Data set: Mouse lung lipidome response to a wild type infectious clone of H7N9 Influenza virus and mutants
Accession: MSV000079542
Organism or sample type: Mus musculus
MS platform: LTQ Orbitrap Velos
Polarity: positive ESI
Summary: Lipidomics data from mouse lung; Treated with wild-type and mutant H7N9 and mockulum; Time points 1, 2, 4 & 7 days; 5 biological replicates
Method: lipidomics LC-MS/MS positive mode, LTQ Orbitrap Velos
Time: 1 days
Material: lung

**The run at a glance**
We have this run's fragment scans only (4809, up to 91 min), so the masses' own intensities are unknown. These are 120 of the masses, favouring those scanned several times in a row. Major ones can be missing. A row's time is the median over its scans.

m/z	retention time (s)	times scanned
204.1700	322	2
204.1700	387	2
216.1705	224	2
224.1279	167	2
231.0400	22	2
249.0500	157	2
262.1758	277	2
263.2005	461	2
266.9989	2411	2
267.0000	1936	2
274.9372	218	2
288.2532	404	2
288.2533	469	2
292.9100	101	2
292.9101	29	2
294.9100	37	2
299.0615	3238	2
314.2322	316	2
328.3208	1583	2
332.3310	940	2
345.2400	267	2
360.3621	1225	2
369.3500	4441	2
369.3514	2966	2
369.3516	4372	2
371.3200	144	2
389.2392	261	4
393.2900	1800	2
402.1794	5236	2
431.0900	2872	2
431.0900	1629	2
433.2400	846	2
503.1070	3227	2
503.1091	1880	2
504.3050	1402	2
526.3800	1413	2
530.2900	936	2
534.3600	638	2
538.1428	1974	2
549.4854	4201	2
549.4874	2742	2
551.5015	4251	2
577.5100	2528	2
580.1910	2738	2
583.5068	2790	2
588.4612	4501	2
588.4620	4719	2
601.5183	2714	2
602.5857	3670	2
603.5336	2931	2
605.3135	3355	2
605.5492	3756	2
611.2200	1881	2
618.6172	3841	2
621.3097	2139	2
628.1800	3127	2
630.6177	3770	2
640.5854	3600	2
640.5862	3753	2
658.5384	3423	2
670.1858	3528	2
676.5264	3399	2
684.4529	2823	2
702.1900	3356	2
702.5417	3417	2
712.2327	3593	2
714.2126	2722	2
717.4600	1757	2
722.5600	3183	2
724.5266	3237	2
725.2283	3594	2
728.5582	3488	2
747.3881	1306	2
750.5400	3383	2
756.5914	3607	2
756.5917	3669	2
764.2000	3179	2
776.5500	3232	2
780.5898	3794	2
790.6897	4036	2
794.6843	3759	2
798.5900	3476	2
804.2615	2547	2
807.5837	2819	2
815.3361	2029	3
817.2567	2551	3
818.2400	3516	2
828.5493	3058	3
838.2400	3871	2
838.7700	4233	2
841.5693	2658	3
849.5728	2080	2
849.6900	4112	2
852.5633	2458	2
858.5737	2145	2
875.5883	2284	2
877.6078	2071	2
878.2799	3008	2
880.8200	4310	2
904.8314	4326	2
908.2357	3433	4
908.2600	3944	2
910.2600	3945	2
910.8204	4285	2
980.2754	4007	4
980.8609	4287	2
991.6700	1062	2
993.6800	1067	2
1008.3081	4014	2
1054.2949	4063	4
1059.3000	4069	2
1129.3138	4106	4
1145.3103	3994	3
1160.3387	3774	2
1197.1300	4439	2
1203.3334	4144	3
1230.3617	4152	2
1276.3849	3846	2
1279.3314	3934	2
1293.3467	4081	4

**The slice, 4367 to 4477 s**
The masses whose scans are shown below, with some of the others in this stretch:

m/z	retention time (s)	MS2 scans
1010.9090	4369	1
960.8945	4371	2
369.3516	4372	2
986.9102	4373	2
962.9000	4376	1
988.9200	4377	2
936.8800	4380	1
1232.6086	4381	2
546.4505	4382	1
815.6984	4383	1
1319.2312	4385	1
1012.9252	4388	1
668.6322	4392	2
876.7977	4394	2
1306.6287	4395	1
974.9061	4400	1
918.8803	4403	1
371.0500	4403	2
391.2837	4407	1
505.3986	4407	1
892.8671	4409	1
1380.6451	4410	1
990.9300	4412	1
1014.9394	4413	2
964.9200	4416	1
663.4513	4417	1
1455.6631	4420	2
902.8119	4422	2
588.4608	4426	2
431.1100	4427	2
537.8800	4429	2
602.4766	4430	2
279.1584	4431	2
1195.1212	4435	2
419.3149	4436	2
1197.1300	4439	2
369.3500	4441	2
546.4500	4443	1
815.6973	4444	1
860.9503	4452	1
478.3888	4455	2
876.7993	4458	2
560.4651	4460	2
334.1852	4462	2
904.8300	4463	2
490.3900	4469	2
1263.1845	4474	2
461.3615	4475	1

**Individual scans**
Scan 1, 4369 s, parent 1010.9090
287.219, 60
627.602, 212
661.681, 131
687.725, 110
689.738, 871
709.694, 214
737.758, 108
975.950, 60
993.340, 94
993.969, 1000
Tentative composition C65H120NO6+.

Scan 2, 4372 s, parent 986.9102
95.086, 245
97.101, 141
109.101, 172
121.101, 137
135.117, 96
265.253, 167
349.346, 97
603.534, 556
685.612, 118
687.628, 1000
Level 3: TG 60:3 | C63H116O6 | [M+NH4]+. Sum composition; the individual chains are not resolved.
Assigned peaks: 95.086 C7H11+ | 97.101 C7H13+ | 109.101 C8H13+ | 121.101 C9H13+ | 135.117 C10H15+ | 265.253 C18H33O+ | 349.346 C24H45O+ | 603.534 C39H71O4+ | 685.612 C45H81O4+ | 687.628 C45H83O4+

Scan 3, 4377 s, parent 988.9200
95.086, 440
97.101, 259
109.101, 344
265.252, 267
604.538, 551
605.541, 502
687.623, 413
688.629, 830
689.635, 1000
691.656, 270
triacylglycerol; TG 60:2; C63H118O6; [M+NH4]+.
Assigned peaks: 95.086 C7H11+ | 97.101 C7H13+ | 109.101 C8H13+ | 265.252 C18H33O+

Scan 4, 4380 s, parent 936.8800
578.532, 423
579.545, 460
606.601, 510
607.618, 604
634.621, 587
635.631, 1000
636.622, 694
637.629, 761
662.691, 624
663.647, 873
Tentative composition C59H116NO6+. What was isolated is the M+2 isotope of that ion.

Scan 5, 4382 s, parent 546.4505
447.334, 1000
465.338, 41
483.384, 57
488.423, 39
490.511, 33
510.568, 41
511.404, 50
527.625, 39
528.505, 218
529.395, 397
Tentative composition C34H60NO4+.
Assigned peaks: 447.334 C27H45NO4+• | 483.384 C32H51O3+

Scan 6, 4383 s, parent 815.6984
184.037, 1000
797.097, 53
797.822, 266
Ion formula C47H96N2O6P+; adduct and structure open.
Assigned peaks: 184.037 C4H11NO5P+

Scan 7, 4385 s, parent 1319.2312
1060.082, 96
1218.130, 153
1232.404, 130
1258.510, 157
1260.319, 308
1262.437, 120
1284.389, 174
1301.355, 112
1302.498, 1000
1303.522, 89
Tentative composition C90H160NO4+. This ion alone may not settle the call. Some main peaks are unassigned, so the spectrum may be mixed.

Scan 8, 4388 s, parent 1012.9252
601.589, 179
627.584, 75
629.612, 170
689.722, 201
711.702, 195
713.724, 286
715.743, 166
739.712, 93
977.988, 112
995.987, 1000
Ion formula C65H122NO6+; adduct and structure open. A better scan would help confirm this.

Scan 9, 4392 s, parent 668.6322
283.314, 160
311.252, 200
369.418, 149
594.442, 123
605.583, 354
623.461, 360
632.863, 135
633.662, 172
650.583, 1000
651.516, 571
Tentative composition C45H82NO2+. A better scan would help confirm this.

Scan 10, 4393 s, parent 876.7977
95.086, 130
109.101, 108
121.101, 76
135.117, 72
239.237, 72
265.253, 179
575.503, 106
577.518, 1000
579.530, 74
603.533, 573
Level 3: TG 52:2 | C55H102O6 | [M+NH4]+.
Assigned peaks: 95.086 C7H11+ | 109.101 C8H13+ | 121.101 C9H13+ | 135.117 C10H15+ | 239.237 C16H31O+ | 265.253 C18H33O+ | 575.503 C37H67O4+ | 577.518 C37H69O4+ | 603.533 C39H71O4+

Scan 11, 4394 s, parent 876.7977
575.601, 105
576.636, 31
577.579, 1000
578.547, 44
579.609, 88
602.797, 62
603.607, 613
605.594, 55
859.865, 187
Ion formula C55H106NO6+; adduct and structure open. Class: Glycerolipids. A better scan would help confirm this.
Assigned peaks: 579.609 C39H79O2+ | 603.607 C41H79O2+

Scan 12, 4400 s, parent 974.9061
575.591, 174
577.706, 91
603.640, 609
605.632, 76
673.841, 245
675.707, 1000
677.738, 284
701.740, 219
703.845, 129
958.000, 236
Tentative composition C62H120NO6+. A better scan would help confirm this.

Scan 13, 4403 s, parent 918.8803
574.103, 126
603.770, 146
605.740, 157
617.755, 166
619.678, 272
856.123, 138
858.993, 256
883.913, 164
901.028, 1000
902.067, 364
Tentative composition C59H116NO5+. A better scan would help confirm this.

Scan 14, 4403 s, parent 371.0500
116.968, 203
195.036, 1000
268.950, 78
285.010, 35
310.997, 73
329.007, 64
Candidate ion formulas, none certain: C18H12FN2O4S+ 0.54; C15H13F2N2O5S+ 0.45. If right, neutral C18H11FN2O4S, [M+H]+.

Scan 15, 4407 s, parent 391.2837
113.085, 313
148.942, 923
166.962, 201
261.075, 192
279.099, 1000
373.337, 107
Tentative composition C24H39O4+. A better scan would help confirm this. Some main peaks are unassigned, so the spectrum may be mixed.

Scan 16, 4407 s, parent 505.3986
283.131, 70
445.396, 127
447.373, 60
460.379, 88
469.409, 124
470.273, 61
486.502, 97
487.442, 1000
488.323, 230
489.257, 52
Tentative composition C30H53N2O4+. A better scan would help confirm this. Some main peaks are unassigned, so the spectrum may be mixed.

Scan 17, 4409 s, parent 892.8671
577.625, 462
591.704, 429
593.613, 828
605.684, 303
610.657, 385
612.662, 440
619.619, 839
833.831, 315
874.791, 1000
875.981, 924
Tentative composition C57H114NO5+.

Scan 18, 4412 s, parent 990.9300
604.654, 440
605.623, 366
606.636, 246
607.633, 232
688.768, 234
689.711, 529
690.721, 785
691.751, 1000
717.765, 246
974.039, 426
Tentative composition C63H122NO6+. What was isolated is the M+2 isotope of that ion.

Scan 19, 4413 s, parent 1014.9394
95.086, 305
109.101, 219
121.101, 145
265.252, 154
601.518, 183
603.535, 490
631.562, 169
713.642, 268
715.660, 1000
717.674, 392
Level 3: TG 62:3 | C65H120O6 | [M+NH4]+.
Assigned peaks: 95.086 C7H11+ | 109.101 C8H13+ | 121.101 C9H13+ | 265.252 C18H33O+ | 601.518 C39H69O4+ | 603.535 C39H71O4+ | 713.642 C47H85O4+ | 715.660 C47H87O4+ | 717.674 C47H89O4+

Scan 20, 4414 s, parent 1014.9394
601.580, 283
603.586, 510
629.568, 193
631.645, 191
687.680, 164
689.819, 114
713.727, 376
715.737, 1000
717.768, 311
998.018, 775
Tentative composition C65H124NO6+.

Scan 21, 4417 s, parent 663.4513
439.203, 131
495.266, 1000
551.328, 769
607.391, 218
[M+H]+ of C42H63O4P, probably Tris(2,4-di-tert-butylphenyl)phosphate, CC(C)(C)c1ccc(OP(=O)(Oc2ccc(C(C)(C)C)cc2C(C)(C)C)Oc2ccc(C(C)(C)C)cc2C(C)(C)C)c(C(C)(C)C)c1. Class: Organic phosphoric acids and derivatives.
Assigned peaks: 439.203 C26H32O4P+ | 495.266 C30H40O4P+ | 551.328 C34H48O4P+ | 607.391 C38H56O4P+ (loss of C4H8)
Possible structures for C42H63O4P [M+H]+ (probability): Tris(2,4-di-tert-butylphenyl)phosphate, CC(C)(C)c1ccc(OP(=O)(Oc2ccc(C(C)(C)C)cc2C(C)(C)C)Oc2ccc(C(C)(C)C)cc2C(C)(C)C)c(C(C)(C)C)c1 (0.80) | tris(3,5-ditert-butylphenyl) phosphate, CC(C)(C)c1cc(OP(=O)(Oc2cc(C(C)(C)C)cc(C(C)(C)C)c2)Oc2cc(C(C)(C)C)cc(C(C)(C)C)c2)cc(C(C)(C)C)c1 (0.04) | none of these (0.16)

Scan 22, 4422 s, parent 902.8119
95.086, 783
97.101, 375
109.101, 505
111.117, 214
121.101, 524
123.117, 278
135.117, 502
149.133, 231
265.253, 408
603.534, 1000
Level 3: TG 54:3 | C57H104O6 | [M+NH4]+.
Assigned peaks: 95.086 C7H11+ | 97.101 C7H13+ | 109.101 C8H13+ | 111.117 C8H15+ | 121.101 C9H13+ | 123.117 C9H15+ | 135.117 C10H15+ | 149.133 C11H17+ | 265.253 C18H33O+ | 603.534 C39H71O4+

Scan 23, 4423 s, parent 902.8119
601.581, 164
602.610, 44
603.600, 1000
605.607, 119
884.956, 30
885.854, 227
Ion formula C57H108NO6+; adduct and structure open. A better scan would help confirm this.

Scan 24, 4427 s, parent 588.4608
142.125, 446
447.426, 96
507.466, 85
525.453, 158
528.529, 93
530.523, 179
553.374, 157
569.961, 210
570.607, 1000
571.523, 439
Tentative composition C36H62NO5+. A better scan would help confirm this.

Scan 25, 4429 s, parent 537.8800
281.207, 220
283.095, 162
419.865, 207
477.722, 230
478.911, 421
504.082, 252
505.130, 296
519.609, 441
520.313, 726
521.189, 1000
Likely inorganic or metal-containing ion. A better scan would help confirm this.

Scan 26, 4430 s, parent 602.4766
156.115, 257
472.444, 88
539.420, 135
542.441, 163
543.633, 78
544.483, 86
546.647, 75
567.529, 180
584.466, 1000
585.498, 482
Tentative composition C37H64NO5+.
Assigned peaks: 584.466 C37H62NO4+ (loss of H2O)

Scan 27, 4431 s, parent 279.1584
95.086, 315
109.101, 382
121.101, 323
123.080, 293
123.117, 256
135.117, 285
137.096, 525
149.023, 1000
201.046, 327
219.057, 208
Likely formula C16H22O4 ([M+H]+, ion C16H23O4+). Class: Benzene and substituted derivatives.
Assigned peaks: 95.086 C7H11+ | 109.101 C8H13+ | 121.101 C9H13+ | 123.080 C8H11O+ | 123.117 C9H15+ | 135.117 C10H15+ | 137.096 C9H13O+ | 149.023 C8H5O3+
Possible structures for C16H22O4 [M+H]+ (probability): Dibutyl phthalate, CCCCOC(=O)c1ccccc1C(=O)OCCCC (0.20) | Diisobutyl phthalate, CC(C)COC(=O)c1ccccc1C(=O)OCC(C)C (0.07) | MEHP, CCCCC(CC)COC(=O)c1ccccc1C(=O)O (0.04) | Octyl hydrogen phthalate, CCCCCCCCOC(=O)c1ccccc1C(=O)O (0.04) | none of these (0.65)

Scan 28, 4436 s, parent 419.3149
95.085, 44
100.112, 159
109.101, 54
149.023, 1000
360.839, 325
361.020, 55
Likely formula C26H42O4 ([M+H]+, ion C26H43O4+). Class: Benzene and substituted derivatives.
Assigned peaks: 95.085 C7H11+ | 109.101 C8H13+ | 149.023 C8H5O3+

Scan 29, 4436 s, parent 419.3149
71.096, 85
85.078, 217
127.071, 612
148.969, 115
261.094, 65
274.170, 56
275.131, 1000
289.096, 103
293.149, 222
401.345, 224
Ion formula C26H43O4+; adduct and structure open. A better scan would help confirm this. Some main peaks are unassigned, so the spectrum may be mixed.

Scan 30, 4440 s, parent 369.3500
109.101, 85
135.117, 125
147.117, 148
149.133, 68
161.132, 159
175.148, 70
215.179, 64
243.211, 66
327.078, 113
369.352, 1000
Ion formula C27H45+; adduct and structure open. Class: Steroids and steroid derivatives.
Assigned peaks: 109.101 C8H13+ | 135.117 C10H15+ | 147.117 C11H15+ | 149.133 C11H17+ | 161.132 C12H17+ | 175.148 C13H19+ | 215.179 C16H23+ | 243.211 C18H27+ | 369.352 C27H45+ precursor

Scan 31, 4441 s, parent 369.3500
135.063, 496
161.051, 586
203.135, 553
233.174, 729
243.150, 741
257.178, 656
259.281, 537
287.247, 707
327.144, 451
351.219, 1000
Ion formula C27H45+; adduct and structure open. A better scan would help confirm this. Some main peaks are unassigned, so the spectrum may be mixed.

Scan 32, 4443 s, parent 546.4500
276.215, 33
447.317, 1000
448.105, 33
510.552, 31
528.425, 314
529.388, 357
Tentative composition C34H60NO4+. A better scan would help confirm this. Some main peaks are unassigned, so the spectrum may be mixed.

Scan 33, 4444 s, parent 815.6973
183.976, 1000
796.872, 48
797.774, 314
Tentative composition C47H96N2O6P+.

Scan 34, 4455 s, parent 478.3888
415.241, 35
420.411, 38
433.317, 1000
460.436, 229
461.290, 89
Candidate ion formulas, none certain: C29H52NO4+ 0.31.

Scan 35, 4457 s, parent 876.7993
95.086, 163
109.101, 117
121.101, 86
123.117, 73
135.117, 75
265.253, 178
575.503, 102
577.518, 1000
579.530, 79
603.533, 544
[M+NH4]+ of TG 52:2, C55H102O6 (rule-based lipid annotation).
Assigned peaks: 95.086 C7H11+ | 109.101 C8H13+ | 121.101 C9H13+ | 123.117 C9H15+ | 135.117 C10H15+ | 265.253 C18H33O+ | 575.503 C37H67O4+ | 577.518 C37H69O4+ | 603.533 C39H71O4+

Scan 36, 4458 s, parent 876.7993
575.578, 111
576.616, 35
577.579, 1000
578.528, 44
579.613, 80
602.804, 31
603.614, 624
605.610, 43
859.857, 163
Ion formula C55H106NO6+; adduct and structure open. Class: Glycerolipids. A better scan would help confirm this.
Assigned peaks: 575.578 C39H75O2+

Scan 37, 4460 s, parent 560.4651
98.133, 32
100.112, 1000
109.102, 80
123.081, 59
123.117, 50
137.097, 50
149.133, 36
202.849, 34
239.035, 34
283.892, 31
Ion formula C35H62NO4+; adduct and structure open.
Assigned peaks: 100.112 C6H14N+ | 109.102 C8H13+ | 123.081 C8H11O+ | 123.117 C9H15+ | 137.097 C9H13O+

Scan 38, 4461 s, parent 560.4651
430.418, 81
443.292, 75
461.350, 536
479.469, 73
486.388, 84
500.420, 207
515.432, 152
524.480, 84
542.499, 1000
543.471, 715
Ion formula C35H62NO4+; adduct and structure open. A better scan would help confirm this.

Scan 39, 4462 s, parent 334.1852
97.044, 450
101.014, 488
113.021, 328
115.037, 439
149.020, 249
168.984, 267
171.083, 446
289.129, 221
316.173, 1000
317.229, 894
Neutral losses: C2H7N to 289.129.

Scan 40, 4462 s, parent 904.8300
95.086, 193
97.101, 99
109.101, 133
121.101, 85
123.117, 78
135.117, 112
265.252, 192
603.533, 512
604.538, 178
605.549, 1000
Level 3: TG 54:2 | C57H106O6 | [M+NH4]+. Only the total of carbons and double bonds is known.
Assigned peaks: 95.086 C7H11+ | 97.101 C7H13+ | 109.101 C8H13+ | 121.101 C9H13+ | 123.117 C9H15+ | 135.117 C10H15+ | 265.252 C18H33O+ | 603.533 C39H71O4+ | 605.549 C39H73O4+

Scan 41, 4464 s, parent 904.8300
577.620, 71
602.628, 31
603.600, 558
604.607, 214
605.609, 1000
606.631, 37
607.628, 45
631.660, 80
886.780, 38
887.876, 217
Ion formula C57H110NO6+; adduct and structure open. Class: Glycerolipids. A better scan would help confirm this.

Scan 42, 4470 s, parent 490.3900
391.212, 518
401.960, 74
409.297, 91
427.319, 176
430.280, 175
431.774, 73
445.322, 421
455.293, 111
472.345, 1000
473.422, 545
Tentative composition C30H52NO4+. A better scan would help confirm this. Some main peaks are unassigned, so the spectrum may be mixed.

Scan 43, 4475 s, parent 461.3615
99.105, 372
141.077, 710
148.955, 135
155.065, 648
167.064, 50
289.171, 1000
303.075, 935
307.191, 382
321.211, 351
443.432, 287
Ion formula C29H49O4+; adduct and structure open. A better scan would help confirm this. Some main peaks are unassigned, so the spectrum may be mixed.

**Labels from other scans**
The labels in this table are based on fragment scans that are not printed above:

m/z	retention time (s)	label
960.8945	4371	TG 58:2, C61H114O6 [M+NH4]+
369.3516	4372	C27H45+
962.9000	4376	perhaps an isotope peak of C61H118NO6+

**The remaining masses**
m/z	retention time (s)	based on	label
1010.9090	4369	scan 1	tentatively C65H120NO6+
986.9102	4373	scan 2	TG 60:3, C63H116O6 [M+NH4]+
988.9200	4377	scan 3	TG 60:2, C63H118O6 [M+NH4]+
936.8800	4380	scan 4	perhaps an isotope peak of C59H116NO6+
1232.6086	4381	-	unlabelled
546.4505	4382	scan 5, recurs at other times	tentatively C34H60NO4+ (perhaps background, or a peak's tail)
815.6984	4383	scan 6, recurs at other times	C47H96N2O6P+ (perhaps background, or a peak's tail)
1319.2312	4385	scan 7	tentatively C90H160NO4+ (the spectrum may be mixed)
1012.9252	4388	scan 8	probably C65H122NO6+
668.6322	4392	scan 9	tentatively C45H82NO2+
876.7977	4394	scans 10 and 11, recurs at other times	TG 52:2, C55H102O6 [M+NH4]+ (perhaps background, or a peak's tail)
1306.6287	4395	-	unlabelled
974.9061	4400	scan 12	tentatively C62H120NO6+
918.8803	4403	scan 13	tentatively C59H116NO5+
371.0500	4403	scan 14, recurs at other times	unlabelled (perhaps background, or a peak's tail)
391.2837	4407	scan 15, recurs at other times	tentatively C24H39O4+ (the spectrum may be mixed) (perhaps background, or a peak's tail)
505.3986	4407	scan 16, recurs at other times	tentatively C30H53N2O4+ (the spectrum may be mixed) (perhaps background, or a peak's tail)
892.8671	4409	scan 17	tentatively C57H114NO5+
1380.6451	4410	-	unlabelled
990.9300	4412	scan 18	perhaps an isotope peak of C63H122NO6+
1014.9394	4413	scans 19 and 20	TG 62:3, C65H120O6 [M+NH4]+
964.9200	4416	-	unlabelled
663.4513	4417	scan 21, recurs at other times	likely Tris(2,4-di-tert-butylphenyl)phosphate, C42H63O4P [M+H]+, usually a lab contaminant (perhaps background, or a peak's tail)
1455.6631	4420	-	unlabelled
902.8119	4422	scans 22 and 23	TG 54:3, C57H104O6 [M+NH4]+
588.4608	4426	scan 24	tentatively C36H62NO5+
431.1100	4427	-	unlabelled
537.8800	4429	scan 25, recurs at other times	probably an inorganic or metal-containing ion (perhaps background, or a peak's tail)
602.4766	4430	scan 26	tentatively C37H64NO5+
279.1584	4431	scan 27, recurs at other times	probably C16H22O4 [M+H]+ (perhaps background, or a peak's tail)
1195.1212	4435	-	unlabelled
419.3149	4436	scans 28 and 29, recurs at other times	probably C26H42O4 [M+H]+ (perhaps background, or a peak's tail)
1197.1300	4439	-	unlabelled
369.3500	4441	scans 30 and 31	C27H45+
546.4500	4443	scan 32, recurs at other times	tentatively C34H60NO4+ (the spectrum may be mixed) (perhaps background, or a peak's tail)
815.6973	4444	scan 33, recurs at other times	tentatively C47H96N2O6P+ (perhaps background, or a peak's tail)
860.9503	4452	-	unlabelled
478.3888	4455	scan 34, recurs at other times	unlabelled (perhaps background, or a peak's tail)
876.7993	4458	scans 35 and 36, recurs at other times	TG 52:2, C55H102O6 [M+NH4]+ (perhaps background, or a peak's tail)
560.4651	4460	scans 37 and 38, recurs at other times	C35H62NO4+ (perhaps background, or a peak's tail)
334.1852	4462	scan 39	unlabelled
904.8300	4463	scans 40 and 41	TG 54:2, C57H106O6 [M+NH4]+
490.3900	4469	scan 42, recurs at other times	tentatively C30H52NO4+ (the spectrum may be mixed) (perhaps background, or a peak's tail)
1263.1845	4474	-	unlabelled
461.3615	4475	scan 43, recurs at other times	probably C29H49O4+ (the spectrum may be mixed) (perhaps background, or a peak's tail)